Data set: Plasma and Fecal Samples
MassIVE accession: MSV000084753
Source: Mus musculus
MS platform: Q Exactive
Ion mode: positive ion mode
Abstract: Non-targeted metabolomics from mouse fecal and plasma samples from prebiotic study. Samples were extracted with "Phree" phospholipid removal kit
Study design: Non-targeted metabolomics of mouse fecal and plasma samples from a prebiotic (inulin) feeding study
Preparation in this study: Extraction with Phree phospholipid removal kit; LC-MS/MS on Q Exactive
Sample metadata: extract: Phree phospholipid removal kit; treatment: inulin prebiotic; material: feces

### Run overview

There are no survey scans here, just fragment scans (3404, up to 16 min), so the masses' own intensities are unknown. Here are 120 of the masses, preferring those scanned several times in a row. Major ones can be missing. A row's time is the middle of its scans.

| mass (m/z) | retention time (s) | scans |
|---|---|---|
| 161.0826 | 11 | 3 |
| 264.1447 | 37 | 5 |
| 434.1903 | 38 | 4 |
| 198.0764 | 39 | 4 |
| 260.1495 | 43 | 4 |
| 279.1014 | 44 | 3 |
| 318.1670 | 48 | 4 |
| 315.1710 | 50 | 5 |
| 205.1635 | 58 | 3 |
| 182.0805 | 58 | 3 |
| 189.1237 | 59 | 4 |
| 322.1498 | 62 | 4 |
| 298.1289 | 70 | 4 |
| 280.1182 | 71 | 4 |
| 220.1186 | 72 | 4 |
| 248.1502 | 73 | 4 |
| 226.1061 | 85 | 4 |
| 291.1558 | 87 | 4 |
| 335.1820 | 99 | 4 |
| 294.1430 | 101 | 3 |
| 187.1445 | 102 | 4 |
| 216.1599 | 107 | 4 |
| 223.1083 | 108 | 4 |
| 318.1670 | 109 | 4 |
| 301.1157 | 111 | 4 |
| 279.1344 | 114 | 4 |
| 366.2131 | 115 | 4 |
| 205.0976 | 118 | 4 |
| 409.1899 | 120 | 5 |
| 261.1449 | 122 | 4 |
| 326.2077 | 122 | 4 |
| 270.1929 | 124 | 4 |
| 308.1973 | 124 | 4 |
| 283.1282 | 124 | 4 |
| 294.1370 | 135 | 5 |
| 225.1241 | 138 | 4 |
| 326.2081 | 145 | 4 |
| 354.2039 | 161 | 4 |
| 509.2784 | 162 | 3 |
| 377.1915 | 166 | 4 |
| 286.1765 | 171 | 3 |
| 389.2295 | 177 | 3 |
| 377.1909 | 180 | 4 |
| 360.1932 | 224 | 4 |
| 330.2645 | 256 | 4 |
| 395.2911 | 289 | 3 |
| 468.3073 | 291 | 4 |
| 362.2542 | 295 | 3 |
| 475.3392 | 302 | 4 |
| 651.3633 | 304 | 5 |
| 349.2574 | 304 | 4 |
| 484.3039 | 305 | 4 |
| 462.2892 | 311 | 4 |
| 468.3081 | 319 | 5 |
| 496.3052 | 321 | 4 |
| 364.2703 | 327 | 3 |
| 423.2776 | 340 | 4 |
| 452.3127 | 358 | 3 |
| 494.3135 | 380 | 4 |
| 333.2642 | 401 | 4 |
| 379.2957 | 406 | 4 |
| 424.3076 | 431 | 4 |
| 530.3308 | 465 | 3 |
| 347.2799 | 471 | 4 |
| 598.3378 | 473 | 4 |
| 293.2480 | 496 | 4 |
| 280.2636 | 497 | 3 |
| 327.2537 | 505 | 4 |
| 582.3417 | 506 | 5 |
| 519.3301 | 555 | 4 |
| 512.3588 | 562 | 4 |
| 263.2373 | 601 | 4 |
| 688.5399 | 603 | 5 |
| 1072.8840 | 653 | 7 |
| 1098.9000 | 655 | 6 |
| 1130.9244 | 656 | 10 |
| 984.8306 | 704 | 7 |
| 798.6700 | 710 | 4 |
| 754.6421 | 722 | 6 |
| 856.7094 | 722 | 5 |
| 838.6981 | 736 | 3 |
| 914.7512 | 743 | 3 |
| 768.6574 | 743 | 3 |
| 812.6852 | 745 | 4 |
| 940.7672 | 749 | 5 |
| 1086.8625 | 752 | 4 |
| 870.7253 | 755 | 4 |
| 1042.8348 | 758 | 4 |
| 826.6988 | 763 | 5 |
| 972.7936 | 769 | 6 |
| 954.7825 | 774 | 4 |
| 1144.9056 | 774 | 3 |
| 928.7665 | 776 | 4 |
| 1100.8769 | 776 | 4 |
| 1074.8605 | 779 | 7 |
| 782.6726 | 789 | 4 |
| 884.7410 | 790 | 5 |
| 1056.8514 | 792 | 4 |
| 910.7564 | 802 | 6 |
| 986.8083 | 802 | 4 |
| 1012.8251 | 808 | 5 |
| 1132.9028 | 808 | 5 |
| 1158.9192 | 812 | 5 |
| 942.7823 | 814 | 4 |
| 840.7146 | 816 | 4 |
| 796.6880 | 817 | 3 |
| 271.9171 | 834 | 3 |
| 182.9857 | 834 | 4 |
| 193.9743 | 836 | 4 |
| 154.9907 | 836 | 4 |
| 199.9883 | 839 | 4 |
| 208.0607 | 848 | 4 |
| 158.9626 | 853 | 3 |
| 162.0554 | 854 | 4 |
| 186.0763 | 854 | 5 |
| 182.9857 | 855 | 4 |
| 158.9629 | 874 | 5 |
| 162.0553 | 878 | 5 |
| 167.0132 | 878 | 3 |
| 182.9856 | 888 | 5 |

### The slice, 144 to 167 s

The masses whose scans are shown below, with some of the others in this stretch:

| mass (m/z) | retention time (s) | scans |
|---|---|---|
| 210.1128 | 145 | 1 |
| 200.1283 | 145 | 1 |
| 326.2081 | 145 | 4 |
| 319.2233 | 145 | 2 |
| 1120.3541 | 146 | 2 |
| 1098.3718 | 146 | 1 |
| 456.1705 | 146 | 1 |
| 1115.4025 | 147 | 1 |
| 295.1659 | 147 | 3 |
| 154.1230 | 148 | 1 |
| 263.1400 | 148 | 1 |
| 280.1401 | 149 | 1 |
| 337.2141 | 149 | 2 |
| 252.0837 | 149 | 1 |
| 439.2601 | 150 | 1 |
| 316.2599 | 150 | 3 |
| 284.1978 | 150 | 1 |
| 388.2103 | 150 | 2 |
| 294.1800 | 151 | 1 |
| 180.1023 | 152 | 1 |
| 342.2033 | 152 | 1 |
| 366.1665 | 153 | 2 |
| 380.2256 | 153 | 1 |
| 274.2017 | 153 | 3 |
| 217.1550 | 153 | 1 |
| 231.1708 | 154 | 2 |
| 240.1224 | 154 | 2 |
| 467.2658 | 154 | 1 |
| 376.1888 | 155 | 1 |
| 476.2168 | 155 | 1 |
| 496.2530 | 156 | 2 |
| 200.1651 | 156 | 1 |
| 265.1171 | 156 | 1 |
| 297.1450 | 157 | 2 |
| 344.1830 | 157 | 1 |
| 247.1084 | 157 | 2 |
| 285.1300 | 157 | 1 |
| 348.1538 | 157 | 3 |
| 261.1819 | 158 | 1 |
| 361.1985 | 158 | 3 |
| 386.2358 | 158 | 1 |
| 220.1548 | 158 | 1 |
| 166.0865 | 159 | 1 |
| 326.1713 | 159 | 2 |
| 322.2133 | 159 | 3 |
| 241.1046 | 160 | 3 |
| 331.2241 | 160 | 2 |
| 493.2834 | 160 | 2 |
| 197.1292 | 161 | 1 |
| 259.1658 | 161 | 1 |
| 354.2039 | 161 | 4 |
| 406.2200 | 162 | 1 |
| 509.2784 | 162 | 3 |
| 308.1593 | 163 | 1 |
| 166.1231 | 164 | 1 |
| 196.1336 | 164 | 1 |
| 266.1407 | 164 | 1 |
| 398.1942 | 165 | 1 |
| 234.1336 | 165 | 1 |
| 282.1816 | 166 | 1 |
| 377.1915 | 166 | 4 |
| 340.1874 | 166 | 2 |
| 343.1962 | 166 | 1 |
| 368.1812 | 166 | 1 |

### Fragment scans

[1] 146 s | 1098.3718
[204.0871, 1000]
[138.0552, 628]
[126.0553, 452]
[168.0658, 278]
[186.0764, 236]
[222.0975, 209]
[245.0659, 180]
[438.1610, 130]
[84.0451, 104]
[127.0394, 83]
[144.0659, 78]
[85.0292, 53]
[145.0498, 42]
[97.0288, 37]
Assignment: By mass alone: 144.0659 C6H10NO3+, 127.0394 C6H7O3+, 126.0553 C6H8NO2+, 85.0292 C4H5O2+, 84.0451 C4H6NO+.

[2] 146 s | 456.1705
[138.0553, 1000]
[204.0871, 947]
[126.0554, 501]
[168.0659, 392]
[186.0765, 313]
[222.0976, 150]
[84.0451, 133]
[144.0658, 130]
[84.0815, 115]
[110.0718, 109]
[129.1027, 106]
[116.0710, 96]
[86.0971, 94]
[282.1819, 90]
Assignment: Likely formula C17H29NO13 ([M+H]+, ion C17H30NO13+). This scan alone may not settle the call.
Fragment ions: 84.0451 = C4H6NO+; 84.0815 = C5H10N+; 86.0971 = C5H12N+; 116.0710 = C5H10NO2+; 126.0554 = C6H8NO2+; 138.0553 = C7H8NO2+; 144.0658 = C6H10NO3+; 168.0659 = C8H10NO3+; 186.0765 = C8H12NO4+; 204.0871 = C8H14NO5+; 222.0976 = C8H16NO6+

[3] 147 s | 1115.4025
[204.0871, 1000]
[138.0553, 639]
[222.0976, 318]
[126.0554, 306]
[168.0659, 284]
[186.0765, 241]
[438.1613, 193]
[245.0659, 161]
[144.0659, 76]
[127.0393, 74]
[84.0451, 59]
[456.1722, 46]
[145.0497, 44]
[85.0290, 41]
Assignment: By mass alone: 144.0659 C6H10NO3+, 127.0393 C6H7O3+, 126.0554 C6H8NO2+, 84.0451 C4H6NO+.

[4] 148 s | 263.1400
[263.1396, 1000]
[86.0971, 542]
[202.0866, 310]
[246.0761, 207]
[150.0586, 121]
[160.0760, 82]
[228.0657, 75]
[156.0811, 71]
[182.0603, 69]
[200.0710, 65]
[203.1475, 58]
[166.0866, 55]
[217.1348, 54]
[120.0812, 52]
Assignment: Likely formula C14H18N2O3 ([M+H]+, ion C14H19N2O3+).
Fragment ions: 86.0971 = C5H12N+; 120.0812 = C8H10N+; 156.0811 = C11H10N+; 160.0760 = C10H10NO+; 166.0866 = C9H12NO2+ loss of C5H7NO; 182.0603 = C12H8NO+; 200.0710 = C12H10NO2+; 202.0866 = C12H12NO2+ loss of C2H7NO; 217.1348 = C13H17N2O+ loss of CH2O2; 263.1396 = precursor

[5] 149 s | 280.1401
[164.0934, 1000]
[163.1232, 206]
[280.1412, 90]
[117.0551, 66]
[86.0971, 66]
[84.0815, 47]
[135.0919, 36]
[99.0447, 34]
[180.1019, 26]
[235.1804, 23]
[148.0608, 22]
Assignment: [M+H]+ of C12H17N5O3; probably N6-Ethyl-deoxyadenosine, CCNc1ncnc2c1ncn2C1CC(O)C(CO)O1 or a near isomer. Likely class: Purine nucleosides.
Structure candidates for C12H17N5O3 [M+H]+, most likely first: N6-Ethyl-deoxyadenosine, CCNc1ncnc2c1ncn2C1CC(O)C(CO)O1, p=0.49; something else, p=0.51
Fragment ions: 84.0815 = C5H10N+; 86.0971 = C5H12N+; 117.0551 = C5H9O3+; 163.1232 = C10H15N2+; 164.0934 = C7H10N5+; 280.1412 = precursor

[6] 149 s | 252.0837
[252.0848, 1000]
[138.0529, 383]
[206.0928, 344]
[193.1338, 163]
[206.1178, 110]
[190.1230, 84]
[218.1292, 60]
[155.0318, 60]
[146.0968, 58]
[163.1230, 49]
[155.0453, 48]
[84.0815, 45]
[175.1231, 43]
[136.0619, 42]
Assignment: Best ion formula, uncertain: C10H15NNaO5+. This ion alone may not settle the call.

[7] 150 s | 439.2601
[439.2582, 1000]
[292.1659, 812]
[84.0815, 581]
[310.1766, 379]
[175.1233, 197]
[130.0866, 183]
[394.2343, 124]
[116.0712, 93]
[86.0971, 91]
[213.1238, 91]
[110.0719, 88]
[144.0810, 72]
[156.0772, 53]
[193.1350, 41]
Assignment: By mass alone: 144.0810 C10H10N+, 130.0866 C6H12NO2+, 116.0712 C5H10NO2+, 86.0971 C5H12N+, 84.0815 C5H10N+. Commonly read as 84.0815 (lysine or pipecolate immonium), though other structures fit.

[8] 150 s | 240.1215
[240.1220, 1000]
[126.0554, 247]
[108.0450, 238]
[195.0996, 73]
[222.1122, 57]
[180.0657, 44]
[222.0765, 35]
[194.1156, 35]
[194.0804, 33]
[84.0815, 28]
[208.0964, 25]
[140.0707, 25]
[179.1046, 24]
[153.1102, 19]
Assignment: Best ion formula, uncertain: C10H19NNaO4+. This ion alone may not settle the call.
Fragment ions: 84.0815 = C5H10N+; 108.0450 = C6H6NO+; 126.0554 = C6H8NO2+; 140.0707 = C7H10NO2+; 179.1046 = C9H16NaO2+ loss of CH3NO2; 194.1156 = C9H17NNaO2+ loss of CH2O2; 195.0996 = C9H16NaO3+ loss of CH3NO; 240.1220 = precursor

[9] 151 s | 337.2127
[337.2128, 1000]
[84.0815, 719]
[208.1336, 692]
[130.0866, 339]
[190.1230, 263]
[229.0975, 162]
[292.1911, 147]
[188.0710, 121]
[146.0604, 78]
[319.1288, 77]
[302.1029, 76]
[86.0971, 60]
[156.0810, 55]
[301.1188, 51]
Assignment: Best ion formula, uncertain: C18H29N2O4+.
Fragment ions: 84.0815 = C5H10N+; 86.0971 = C5H12N+; 130.0866 = C6H12NO2+; 146.0604 = C9H8NO+; 156.0810 = C11H10N+; 190.1230 = C12H16NO+; 208.1336 = C12H18NO2+; 292.1911 = C17H26NO3+ loss of CH3NO; 337.2128 = precursor

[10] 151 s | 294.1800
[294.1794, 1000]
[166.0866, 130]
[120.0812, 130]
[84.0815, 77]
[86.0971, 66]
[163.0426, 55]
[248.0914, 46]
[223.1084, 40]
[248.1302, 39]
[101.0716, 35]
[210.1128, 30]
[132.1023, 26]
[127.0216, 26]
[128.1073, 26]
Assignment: By mass alone: 132.1023 C6H14NO2+, 128.1073 C7H14NO+, 120.0812 C8H10N+, 101.0716 C4H9N2O+, 86.0971 C5H12N+, 84.0815 C5H10N+. Commonly read as 120.0812 (phenylalanine immonium), 86.0971 (leucine or isoleucine immonium), 84.0815 (lysine or pipecolate immonium), though other structures fit.

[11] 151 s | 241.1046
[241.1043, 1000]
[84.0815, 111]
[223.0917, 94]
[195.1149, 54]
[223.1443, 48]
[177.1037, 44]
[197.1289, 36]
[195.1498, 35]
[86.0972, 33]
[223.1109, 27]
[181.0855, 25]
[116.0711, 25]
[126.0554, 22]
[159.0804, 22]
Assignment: By mass alone: 116.0711 C5H10NO2+.

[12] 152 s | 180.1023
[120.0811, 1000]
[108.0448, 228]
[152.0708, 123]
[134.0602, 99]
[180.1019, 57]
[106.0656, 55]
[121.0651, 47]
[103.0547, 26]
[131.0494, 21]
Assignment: Likely formula C10H13NO2 ([M+H]+, ion C10H14NO2+).
Structure candidates for C10H13NO2 [M+H]+, most likely first: N-[4-(2-hydroxyethyl)phenyl]acetamide, CC(=O)Nc1ccc(CCO)cc1, p=0.06; Methyl l-phenylalaninate, COC(=O)C(N)Cc1ccccc1, p=0.04; something else, p=0.90
Fragment ions: 106.0656 = C7H8N+ loss of C3H6O2; 108.0448 = C6H6NO+ loss of C4H8O; 120.0811 = C8H10N+ loss of C2H4O2; 121.0651 = C8H9O+ loss of C2H5NO; 134.0602 = C8H8NO+ loss of C2H6O; 152.0708 = C8H10NO2+ loss of C2H4; 180.1019 = precursor

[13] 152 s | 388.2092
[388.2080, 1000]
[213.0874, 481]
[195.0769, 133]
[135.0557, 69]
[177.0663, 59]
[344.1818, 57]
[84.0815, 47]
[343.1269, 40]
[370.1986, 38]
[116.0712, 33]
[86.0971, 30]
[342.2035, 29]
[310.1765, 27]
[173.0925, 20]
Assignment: Best ion formula, uncertain: C17H30N3O7+. This ion alone may not settle the call.
Fragment ions: 84.0815 = C5H10N+; 86.0971 = C5H12N+; 116.0712 = C5H10NO2+; 135.0557 = C7H7N2O+; 173.0925 = C7H13N2O3+; 177.0663 = C9H9N2O2+; 195.0769 = C9H11N2O3+; 213.0874 = C9H13N2O4+; 310.1765 = C15H24N3O4+ loss of C2H6O3; 342.2035 = C16H28N3O5+ loss of CH2O2; 344.1818 = C15H26N3O6+ loss of C2H4O; 370.1986 = C17H28N3O6+ loss of H2O; 388.2080 = precursor

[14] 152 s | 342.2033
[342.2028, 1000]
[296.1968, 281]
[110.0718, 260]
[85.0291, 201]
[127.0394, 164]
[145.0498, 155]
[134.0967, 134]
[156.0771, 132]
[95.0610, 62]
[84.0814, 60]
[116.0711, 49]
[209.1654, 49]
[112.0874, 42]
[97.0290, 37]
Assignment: Best ion formula, uncertain: C16H28N3O5+.
Fragment ions: 84.0814 = C5H10N+; 85.0291 = C4H5O2+; 95.0610 = C5H7N2+; 97.0290 = C5H5O2+; 110.0718 = C5H8N3+; 112.0874 = C5H10N3+; 116.0711 = C5H10NO2+; 127.0394 = C6H7O3+; 134.0967 = C9H12N+; 145.0498 = C6H9O4+; 156.0771 = C6H10N3O2+; 209.1654 = C12H21N2O+; 296.1968 = C15H26N3O3+ loss of CH2O2; 342.2028 = precursor

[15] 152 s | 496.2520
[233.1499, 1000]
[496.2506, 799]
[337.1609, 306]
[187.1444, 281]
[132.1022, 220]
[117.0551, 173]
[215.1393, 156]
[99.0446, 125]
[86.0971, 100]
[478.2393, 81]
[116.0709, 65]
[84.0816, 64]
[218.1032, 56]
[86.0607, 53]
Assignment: By mass alone: 132.1022 C6H14NO2+, 117.0551 C5H9O3+, 116.0709 C5H10NO2+, 99.0446 C5H7O2+, 86.0971 C5H12N+, 86.0607 C4H8NO+, 84.0816 C5H10N+. Tentative formulas, best first: C20H38N3O11+, score 0.25.

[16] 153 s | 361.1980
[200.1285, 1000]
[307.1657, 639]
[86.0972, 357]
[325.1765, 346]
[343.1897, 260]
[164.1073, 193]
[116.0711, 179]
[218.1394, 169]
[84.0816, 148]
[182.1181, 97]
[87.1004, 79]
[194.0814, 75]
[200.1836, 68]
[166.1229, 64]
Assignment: Likely formula C16H28N2O7 ([M+H]+, ion C16H29N2O7+).
Fragment ions: 84.0816 = C5H10N+; 86.0972 = C5H12N+; 116.0711 = C5H10NO2+; 164.1073 = C10H14NO+; 166.1229 = C10H16NO+; 182.1181 = C10H16NO2+; 194.0814 = C10H12NO3+; 200.1285 = C10H18NO3+; 218.1394 = C10H20NO4+; 307.1657 = C16H23N2O4+ loss of 3 H2O; 325.1765 = C16H25N2O5+ loss of 2 H2O

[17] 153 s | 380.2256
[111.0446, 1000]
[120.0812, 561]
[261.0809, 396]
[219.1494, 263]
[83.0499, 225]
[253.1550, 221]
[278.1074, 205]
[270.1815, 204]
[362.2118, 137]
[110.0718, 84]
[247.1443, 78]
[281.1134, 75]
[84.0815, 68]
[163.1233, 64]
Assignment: By mass alone: 163.1233 C10H15N2+, 120.0812 C8H10N+, 111.0446 C6H7O2+, 84.0815 C5H10N+, 83.0499 C5H7O+. Commonly read as 120.0812 (phenylalanine immonium), though other structures fit.

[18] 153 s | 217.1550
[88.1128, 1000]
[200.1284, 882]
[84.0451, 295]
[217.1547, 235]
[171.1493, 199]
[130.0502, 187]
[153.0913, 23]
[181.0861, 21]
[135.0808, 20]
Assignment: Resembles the [M+H]+ spectrum of Theanine (CCNC(=O)CCC(N)C(=O)O, m/z 175.1077); the precursor differs by +C3H6. Likely C10H20N2O3, observed as [M+H]+. The formula is firmer than the structure.
Fragment ions: 84.0451 = C4H6NO+; 88.1128 = C5H14N+; 130.0502 = C5H8NO3+ loss of C5H13N; 171.1493 = C9H19N2O+ loss of CH2O2; 200.1284 = C10H18NO3+ loss of NH3; 217.1547 = precursor

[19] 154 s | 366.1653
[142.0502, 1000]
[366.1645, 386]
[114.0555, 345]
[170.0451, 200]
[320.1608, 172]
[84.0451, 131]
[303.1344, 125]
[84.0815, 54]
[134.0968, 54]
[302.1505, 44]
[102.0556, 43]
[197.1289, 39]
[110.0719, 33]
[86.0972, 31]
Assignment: Likely formula C15H25N3O6 ([M+Na]+, ion C15H25N3NaO6+). This ion alone may not settle the call.
Fragment ions: 84.0451 = C4H6NO+; 84.0815 = C5H10N+; 102.0556 = C4H8NO2+; 114.0555 = C5H8NO2+; 134.0968 = C9H12N+; 142.0502 = C6H8NO3+; 170.0451 = C7H8NO4+; 366.1645 = precursor

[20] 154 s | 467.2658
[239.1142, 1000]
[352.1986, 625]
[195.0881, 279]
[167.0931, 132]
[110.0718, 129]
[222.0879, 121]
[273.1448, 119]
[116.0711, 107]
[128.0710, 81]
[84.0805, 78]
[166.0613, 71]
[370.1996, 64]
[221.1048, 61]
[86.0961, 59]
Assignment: By mass alone: 128.0710 C6H10NO2+, 116.0711 C5H10NO2+, 86.0961 C5H12N+, 84.0805 C5H10N+.

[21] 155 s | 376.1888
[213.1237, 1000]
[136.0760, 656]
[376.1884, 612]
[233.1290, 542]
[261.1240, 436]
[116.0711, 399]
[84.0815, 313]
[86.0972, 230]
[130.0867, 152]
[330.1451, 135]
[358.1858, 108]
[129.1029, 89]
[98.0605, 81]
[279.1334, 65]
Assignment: Tentatively Tyr-Pro-Pro, NC(Cc1ccc(O)cc1)C(=O)N1CCCC1C(=O)N1CCCC1C(=O)O or a related isomer (C19H25N3O5, [M+H]+). Likely class: Polypeptides.
Fragment ions: 84.0815 = C5H10N+; 86.0972 = C5H12N+; 98.0605 = C5H8NO+; 116.0711 = C5H10NO2+; 129.1029 = C6H13N2O+; 130.0867 = C6H12NO2+; 136.0760 = C8H10NO+; 213.1237 = C10H17N2O3+; 233.1290 = C13H17N2O2+; 261.1240 = C14H17N2O3+; 279.1334 = C14H19N2O4+ loss of C5H7NO; 330.1451 = C17H20N3O4+ loss of C2H6O; 376.1884 = precursor

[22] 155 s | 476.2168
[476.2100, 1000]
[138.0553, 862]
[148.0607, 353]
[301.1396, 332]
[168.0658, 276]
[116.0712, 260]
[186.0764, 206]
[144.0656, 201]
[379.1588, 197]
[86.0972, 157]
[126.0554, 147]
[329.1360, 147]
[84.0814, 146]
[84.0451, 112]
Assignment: By mass alone: 144.0656 C6H10NO3+, 138.0553 C7H8NO2+, 126.0554 C6H8NO2+, 116.0712 C5H10NO2+, 86.0972 C5H12N+, 84.0814 C5H10N+, 84.0451 C4H6NO+. Commonly read as 86.0972 (leucine or isoleucine immonium), 84.0814 (lysine or pipecolate immonium), though other structures fit.

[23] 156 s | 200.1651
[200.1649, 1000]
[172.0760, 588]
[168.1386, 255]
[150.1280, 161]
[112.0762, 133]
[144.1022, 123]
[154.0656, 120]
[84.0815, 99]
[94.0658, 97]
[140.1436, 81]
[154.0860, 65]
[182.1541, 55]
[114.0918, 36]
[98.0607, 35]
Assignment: Best ion formula, uncertain: C11H22NO2+.
Fragment ions: 84.0815 = C5H10N+; 94.0658 = C6H8N+; 98.0607 = C5H8NO+; 112.0762 = C6H10NO+ loss of C5H12O; 114.0918 = C6H12NO+ loss of C5H10O; 140.1436 = C9H18N+ loss of C2H4O2; 144.1022 = C7H14NO2+ loss of C4H8; 150.1280 = C10H16N+; 168.1386 = C10H18NO+ loss of CH4O; 182.1541 = C11H20NO+ loss of H2O; 200.1649 = precursor

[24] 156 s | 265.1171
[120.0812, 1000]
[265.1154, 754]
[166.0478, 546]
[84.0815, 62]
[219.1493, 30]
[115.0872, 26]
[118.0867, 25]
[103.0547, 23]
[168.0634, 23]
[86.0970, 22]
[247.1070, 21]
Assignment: By mass alone: 120.0812 C8H10N+, 84.0815 C5H10N+. Commonly read as 120.0812 (phenylalanine immonium), though other structures fit.

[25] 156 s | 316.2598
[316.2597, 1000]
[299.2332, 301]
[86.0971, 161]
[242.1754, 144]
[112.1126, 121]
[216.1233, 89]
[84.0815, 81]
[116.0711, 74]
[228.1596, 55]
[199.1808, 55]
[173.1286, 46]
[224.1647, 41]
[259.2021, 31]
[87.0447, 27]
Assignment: Likely formula C16H33N3O3 ([M+H]+, ion C16H34N3O3+).
Structure candidates for C16H33N3O3 [M+H]+, most likely first: NCCCNCCCCNC(=O)CCCCCCCC(=O)O (in silico), p=0.12; NCCCCNCCCNC(=O)CCCCCCCC(=O)O (in silico), p=0.04; something else, p=0.84
Fragment ions: 84.0815 = C5H10N+; 86.0971 = C5H12N+; 87.0447 = C4H7O2+; 112.1126 = C7H14N+; 116.0711 = C5H10NO2+; 173.1286 = C8H17N2O2+; 199.1808 = C11H23N2O+; 224.1647 = C13H22NO2+; 228.1596 = C12H22NO3+ loss of C4H12N2; 242.1754 = C13H24NO3+ loss of C3H10N2; 259.2021 = C13H27N2O3+ loss of C3H7N; 299.2332 = C16H31N2O3+ loss of NH3; 316.2597 = precursor

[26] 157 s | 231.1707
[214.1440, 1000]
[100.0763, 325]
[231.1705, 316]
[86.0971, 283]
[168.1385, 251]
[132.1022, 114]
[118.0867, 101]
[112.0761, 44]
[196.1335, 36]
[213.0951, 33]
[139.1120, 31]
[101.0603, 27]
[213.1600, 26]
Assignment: Tentatively 2-(5-aminopentanoylamino)-4-methylpentanoic acid, CC(C)CC(NC(=O)CCCCN)C(=O)O or a related isomer (C11H22N2O3, [M+H]+).
Fragment ions: 86.0971 = C5H12N+; 100.0763 = C5H10NO+; 112.0761 = C6H10NO+; 118.0867 = C5H12NO2+; 132.1022 = C6H14NO2+ loss of C5H9NO; 168.1385 = C10H18NO+ loss of CH5NO2; 214.1440 = C11H20NO3+ loss of NH3; 231.1705 = precursor

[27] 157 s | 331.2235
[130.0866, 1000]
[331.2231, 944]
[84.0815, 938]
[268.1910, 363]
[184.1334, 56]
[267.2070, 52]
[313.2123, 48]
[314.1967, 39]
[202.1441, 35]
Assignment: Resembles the [M+H]+ spectrum of Lys-C8:0 (CCCCCCCC(=O)NC(CCCCN)C(=O)O, m/z 273.2173); the precursor differs by +C2H2O2. Ion C16H31N2O5+, neutral C16H30N2O5. The link is tentative.
Fragment ions: 84.0815 = C5H10N+; 130.0866 = C6H12NO2+; 184.1334 = C10H18NO2+; 202.1441 = C10H20NO3+; 268.1910 = C15H26NO3+ loss of CH5NO2; 313.2123 = C16H29N2O4+ loss of H2O; 314.1967 = C16H28NO5+ loss of NH3; 331.2231 = precursor

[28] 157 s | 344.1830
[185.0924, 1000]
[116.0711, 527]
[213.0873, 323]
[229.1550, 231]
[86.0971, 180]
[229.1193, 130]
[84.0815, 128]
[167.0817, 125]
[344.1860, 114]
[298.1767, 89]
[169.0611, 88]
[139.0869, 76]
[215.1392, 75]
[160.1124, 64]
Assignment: Likely formula C15H25N3O6 ([M+H]+, ion C15H26N3O6+).
Fragment ions: 84.0815 = C5H10N+; 86.0971 = C5H12N+; 116.0711 = C5H10NO2+; 139.0869 = C7H11N2O+; 160.1124 = C11H14N+; 167.0817 = C8H11N2O2+; 169.0611 = C7H9N2O3+; 185.0924 = C8H13N2O3+; 213.0873 = C9H13N2O4+; 215.1392 = C10H19N2O3+; 229.1193 = C10H17N2O4+; 229.1550 = C11H21N2O3+; 298.1767 = C14H24N3O4+ loss of CH2O2; 344.1860 = precursor

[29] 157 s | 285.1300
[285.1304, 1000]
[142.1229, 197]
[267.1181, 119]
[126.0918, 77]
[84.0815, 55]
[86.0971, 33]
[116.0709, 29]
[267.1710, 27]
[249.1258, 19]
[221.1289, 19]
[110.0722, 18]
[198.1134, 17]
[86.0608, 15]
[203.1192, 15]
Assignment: By mass alone: 116.0709 C5H10NO2+, 86.0608 C4H8NO+, 84.0815 C5H10N+. Commonly read as 84.0815 (lysine or pipecolate immonium), though other structures fit. Tentative formulas, best first: C9H21N2O8+, score 0.23.

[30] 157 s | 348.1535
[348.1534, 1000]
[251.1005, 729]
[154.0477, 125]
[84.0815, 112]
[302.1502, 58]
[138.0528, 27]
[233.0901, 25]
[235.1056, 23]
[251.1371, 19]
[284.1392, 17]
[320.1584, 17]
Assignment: Likely formula C15H23N3O5 ([M+Na]+, ion C15H23N3NaO5+).
Structure candidates for C15H23N3O5 [M+Na]+, most likely first: O=C(O)C1CCCN1C(=O)C1CCCN1C(=O)C1CC(O)CN1, p=0.20; CC(=O)NC(C)C(=O)N1CCCC1C(=O)N1CCCC1C(=O)O (in silico), p=0.09; something else, p=0.71
Fragment ions: 84.0815 = C5H10N+; 154.0477 = C5H9NNaO3+; 251.1005 = C10H16N2NaO4+ loss of C5H7NO; 348.1534 = precursor

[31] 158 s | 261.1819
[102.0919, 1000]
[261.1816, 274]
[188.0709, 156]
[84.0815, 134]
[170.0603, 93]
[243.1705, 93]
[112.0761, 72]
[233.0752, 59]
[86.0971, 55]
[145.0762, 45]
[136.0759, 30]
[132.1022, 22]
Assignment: Likely formula C12H24N2O4 ([M+H]+, ion C12H25N2O4+). Likely class: Carboxylic acids and derivatives.
Fragment ions: 84.0815 = C5H10N+; 86.0971 = C5H12N+; 102.0919 = C5H12NO+; 112.0761 = C6H10NO+; 145.0762 = C9H9N2+; 243.1705 = C12H23N2O3+ loss of H2O; 261.1816 = precursor

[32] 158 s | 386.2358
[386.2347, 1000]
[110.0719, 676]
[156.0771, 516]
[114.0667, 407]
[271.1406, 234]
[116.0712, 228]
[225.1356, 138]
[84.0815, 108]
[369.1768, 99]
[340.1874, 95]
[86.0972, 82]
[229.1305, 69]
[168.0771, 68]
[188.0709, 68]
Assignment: By mass alone: 168.0771 C7H10N3O2+, 156.0771 C6H10N3O2+, 116.0712 C5H10NO2+, 86.0972 C5H12N+, 84.0815 C5H10N+. Commonly read as 84.0815 (lysine or pipecolate immonium), though other structures fit.

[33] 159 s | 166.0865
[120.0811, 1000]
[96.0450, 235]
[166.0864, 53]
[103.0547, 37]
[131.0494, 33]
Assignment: [M+H]+, C9H11NO2, NC(Cc1ccccc1)C(=O)O, Phenylalanine [level 2] Isomers are not excluded. Compound class: Organic acids and derivatives / Carboxylic acids and derivatives.
Fragment ions: 103.0547 = C8H7+ loss of CH5NO2; 120.0811 = C8H10N+ loss of CH2O2; 131.0494 = C9H7O+ loss of H2O + NH3; 166.0864 = precursor

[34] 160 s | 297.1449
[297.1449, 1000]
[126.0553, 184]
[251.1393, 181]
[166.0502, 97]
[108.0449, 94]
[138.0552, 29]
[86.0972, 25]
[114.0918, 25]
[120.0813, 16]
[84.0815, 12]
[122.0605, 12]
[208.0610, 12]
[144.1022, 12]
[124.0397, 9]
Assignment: Likely formula C14H20N2O5 ([M+H]+, ion C14H21N2O5+). Likely class: Carboxylic acids and derivatives.
Fragment ions: 84.0815 = C5H10N+; 86.0972 = C5H12N+; 108.0449 = C6H6NO+; 114.0918 = C6H12NO+; 120.0813 = C8H10N+; 122.0605 = C7H8NO+; 124.0397 = C6H6NO2+; 126.0553 = C6H8NO2+; 138.0552 = C7H8NO2+; 144.1022 = C7H14NO2+; 166.0502 = C8H8NO3+; 208.0610 = C10H10NO4+ loss of C4H11NO; 251.1393 = C13H19N2O3+ loss of CH2O2; 297.1449 = precursor

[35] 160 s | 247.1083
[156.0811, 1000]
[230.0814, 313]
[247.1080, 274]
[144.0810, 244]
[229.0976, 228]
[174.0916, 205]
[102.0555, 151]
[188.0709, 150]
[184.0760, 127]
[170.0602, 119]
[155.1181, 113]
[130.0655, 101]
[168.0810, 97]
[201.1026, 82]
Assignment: Likely formula C13H14N2O3 ([M+H]+, ion C13H15N2O3+).
Structure candidates for C13H14N2O3 [M+H]+, most likely first: O=C(O)C1Cc2c([nH]c3ccccc23)C(CO)N1, p=0.43; 2-amino-5-(1H-indol-3-yl)-4-oxopentanoic acid, NC(CC(=O)Cc1c[nH]c2ccccc12)C(=O)O, p=0.04; something else, p=0.53
Fragment ions: 102.0555 = C4H8NO2+; 130.0655 = C9H8N+; 144.0810 = C10H10N+; 156.0811 = C11H10N+ loss of C2H5NO3; 168.0810 = C12H10N+ loss of CH5NO3; 170.0602 = C11H8NO+ loss of C2H7NO2; 174.0916 = C11H12NO+ loss of C2H3NO2; 184.0760 = C12H10NO+ loss of CH5NO2; 188.0709 = C11H10NO2+ loss of C2H5NO; 201.1026 = C12H13N2O+ loss of CH2O2; 229.0976 = C13H13N2O2+ loss of H2O; 230.0814 = C13H12NO3+ loss of NH3; 247.1080 = precursor

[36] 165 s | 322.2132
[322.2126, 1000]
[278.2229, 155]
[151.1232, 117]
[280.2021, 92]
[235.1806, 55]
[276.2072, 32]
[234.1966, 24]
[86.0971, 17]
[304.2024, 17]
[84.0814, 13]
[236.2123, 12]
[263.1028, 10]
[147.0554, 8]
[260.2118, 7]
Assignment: Best ion formula, uncertain: C17H28N3O3+.
Structure candidates for C17H27N3O3 [M+H]+, most likely first: CC(=O)NC(CCCCNCCCCc1cccnc1)C(=O)O (in silico), p=0.16; something else, p=0.84
Fragment ions: 84.0814 = C5H10N+; 86.0971 = C5H12N+; 147.0554 = C8H7N2O+; 151.1232 = C9H15N2+; 234.1966 = C14H24N3+ loss of C3H4O3; 235.1806 = C14H23N2O+ loss of C3H5NO2; 236.2123 = C14H26N3+ loss of C3H2O3; 260.2118 = C16H26N3+ loss of CH2O3; 276.2072 = C16H26N3O+ loss of CH2O2; 278.2229 = C16H28N3O+ loss of CO2; 280.2021 = C15H26N3O2+ loss of C2H2O; 304.2024 = C17H26N3O2+ loss of H2O; 322.2126 = precursor

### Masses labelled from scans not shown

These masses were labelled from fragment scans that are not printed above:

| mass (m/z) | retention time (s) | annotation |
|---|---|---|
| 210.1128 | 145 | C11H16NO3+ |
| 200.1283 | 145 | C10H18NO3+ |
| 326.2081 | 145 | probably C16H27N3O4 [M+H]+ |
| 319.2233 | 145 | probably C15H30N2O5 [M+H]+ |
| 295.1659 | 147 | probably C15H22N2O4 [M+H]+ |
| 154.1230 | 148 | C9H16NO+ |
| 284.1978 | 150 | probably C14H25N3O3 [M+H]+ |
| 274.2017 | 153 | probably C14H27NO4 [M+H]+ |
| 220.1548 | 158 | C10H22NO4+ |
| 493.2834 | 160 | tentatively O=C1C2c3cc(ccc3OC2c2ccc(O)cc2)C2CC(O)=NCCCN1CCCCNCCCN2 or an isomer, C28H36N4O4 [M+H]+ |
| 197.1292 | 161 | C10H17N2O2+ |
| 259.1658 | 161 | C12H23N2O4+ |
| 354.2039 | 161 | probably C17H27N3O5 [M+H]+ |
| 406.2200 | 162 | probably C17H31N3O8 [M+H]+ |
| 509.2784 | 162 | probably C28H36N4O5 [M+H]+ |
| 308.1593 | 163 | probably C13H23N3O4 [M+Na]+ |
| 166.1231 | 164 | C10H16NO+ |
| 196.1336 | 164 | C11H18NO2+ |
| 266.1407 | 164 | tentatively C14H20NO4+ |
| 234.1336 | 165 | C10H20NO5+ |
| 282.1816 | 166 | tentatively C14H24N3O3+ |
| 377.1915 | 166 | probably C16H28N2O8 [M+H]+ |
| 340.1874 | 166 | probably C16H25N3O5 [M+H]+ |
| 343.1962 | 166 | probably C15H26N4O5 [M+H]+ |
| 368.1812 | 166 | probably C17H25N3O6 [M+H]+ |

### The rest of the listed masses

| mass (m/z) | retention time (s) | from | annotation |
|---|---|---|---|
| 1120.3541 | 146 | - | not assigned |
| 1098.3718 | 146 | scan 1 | not assigned |
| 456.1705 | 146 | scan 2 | probably C17H29NO13 [M+H]+ |
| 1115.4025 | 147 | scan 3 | not assigned |
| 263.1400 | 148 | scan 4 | probably C14H18N2O3 [M+H]+ |
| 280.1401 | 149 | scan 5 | likely N6-Ethyl-deoxyadenosine or an isomer, C12H17N5O3 [M+H]+ |
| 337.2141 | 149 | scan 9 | tentatively C18H29N2O4+ |
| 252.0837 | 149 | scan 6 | tentatively C10H15NNaO5+ |
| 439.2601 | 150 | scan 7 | not assigned |
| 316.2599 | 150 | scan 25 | probably C16H33N3O3 [M+H]+ |
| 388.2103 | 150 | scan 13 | tentatively C17H30N3O7+ |
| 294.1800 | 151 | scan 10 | not assigned |
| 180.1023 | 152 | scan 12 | probably C10H13NO2 [M+H]+ |
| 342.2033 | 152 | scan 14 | tentatively C16H28N3O5+ |
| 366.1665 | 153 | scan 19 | probably C15H25N3O6 [M+Na]+ |
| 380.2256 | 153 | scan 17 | not assigned |
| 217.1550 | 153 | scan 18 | probably C10H20N2O3 [M+H]+ |
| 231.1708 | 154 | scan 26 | tentatively 2-(5-aminopentanoylamino)-4-methylpentanoic acid or an isomer, C11H22N2O3 [M+H]+ |
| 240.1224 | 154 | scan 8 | tentatively C10H19NNaO4+ |
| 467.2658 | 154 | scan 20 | not assigned |
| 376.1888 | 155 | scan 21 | tentatively Tyr-Pro-Pro or an isomer, C19H25N3O5 [M+H]+ |
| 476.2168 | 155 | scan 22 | not assigned |
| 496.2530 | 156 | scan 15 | not assigned |
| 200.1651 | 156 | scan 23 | tentatively C11H22NO2+ |
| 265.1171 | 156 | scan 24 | not assigned |
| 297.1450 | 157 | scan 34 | probably C14H20N2O5 [M+H]+ |
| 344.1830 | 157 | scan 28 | probably C15H25N3O6 [M+H]+ |
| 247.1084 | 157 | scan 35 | probably C13H14N2O3 [M+H]+ |
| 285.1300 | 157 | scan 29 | not assigned |
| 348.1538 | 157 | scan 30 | probably C15H23N3O5 [M+Na]+ |
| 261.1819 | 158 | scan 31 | probably C12H24N2O4 [M+H]+ |
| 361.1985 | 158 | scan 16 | probably C16H28N2O7 [M+H]+ |
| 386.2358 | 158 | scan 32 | not assigned |
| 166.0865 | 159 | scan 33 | putatively Phenylalanine, C9H11NO2 [M+H]+ |
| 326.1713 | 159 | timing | probably [M+H]+ of the molecule that gives 348.1538 (C15H23N3O5) |
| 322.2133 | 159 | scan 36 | tentatively C17H28N3O3+ |
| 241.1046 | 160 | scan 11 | not assigned |
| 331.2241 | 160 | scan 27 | probably C16H30N2O5 [M+H]+ |
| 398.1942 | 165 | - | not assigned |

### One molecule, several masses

- At 157 s, 2 masses probably come from one molecule, C15H23N3O5: 348.1538 [M+Na]+ and 326.1713 [M+H]+.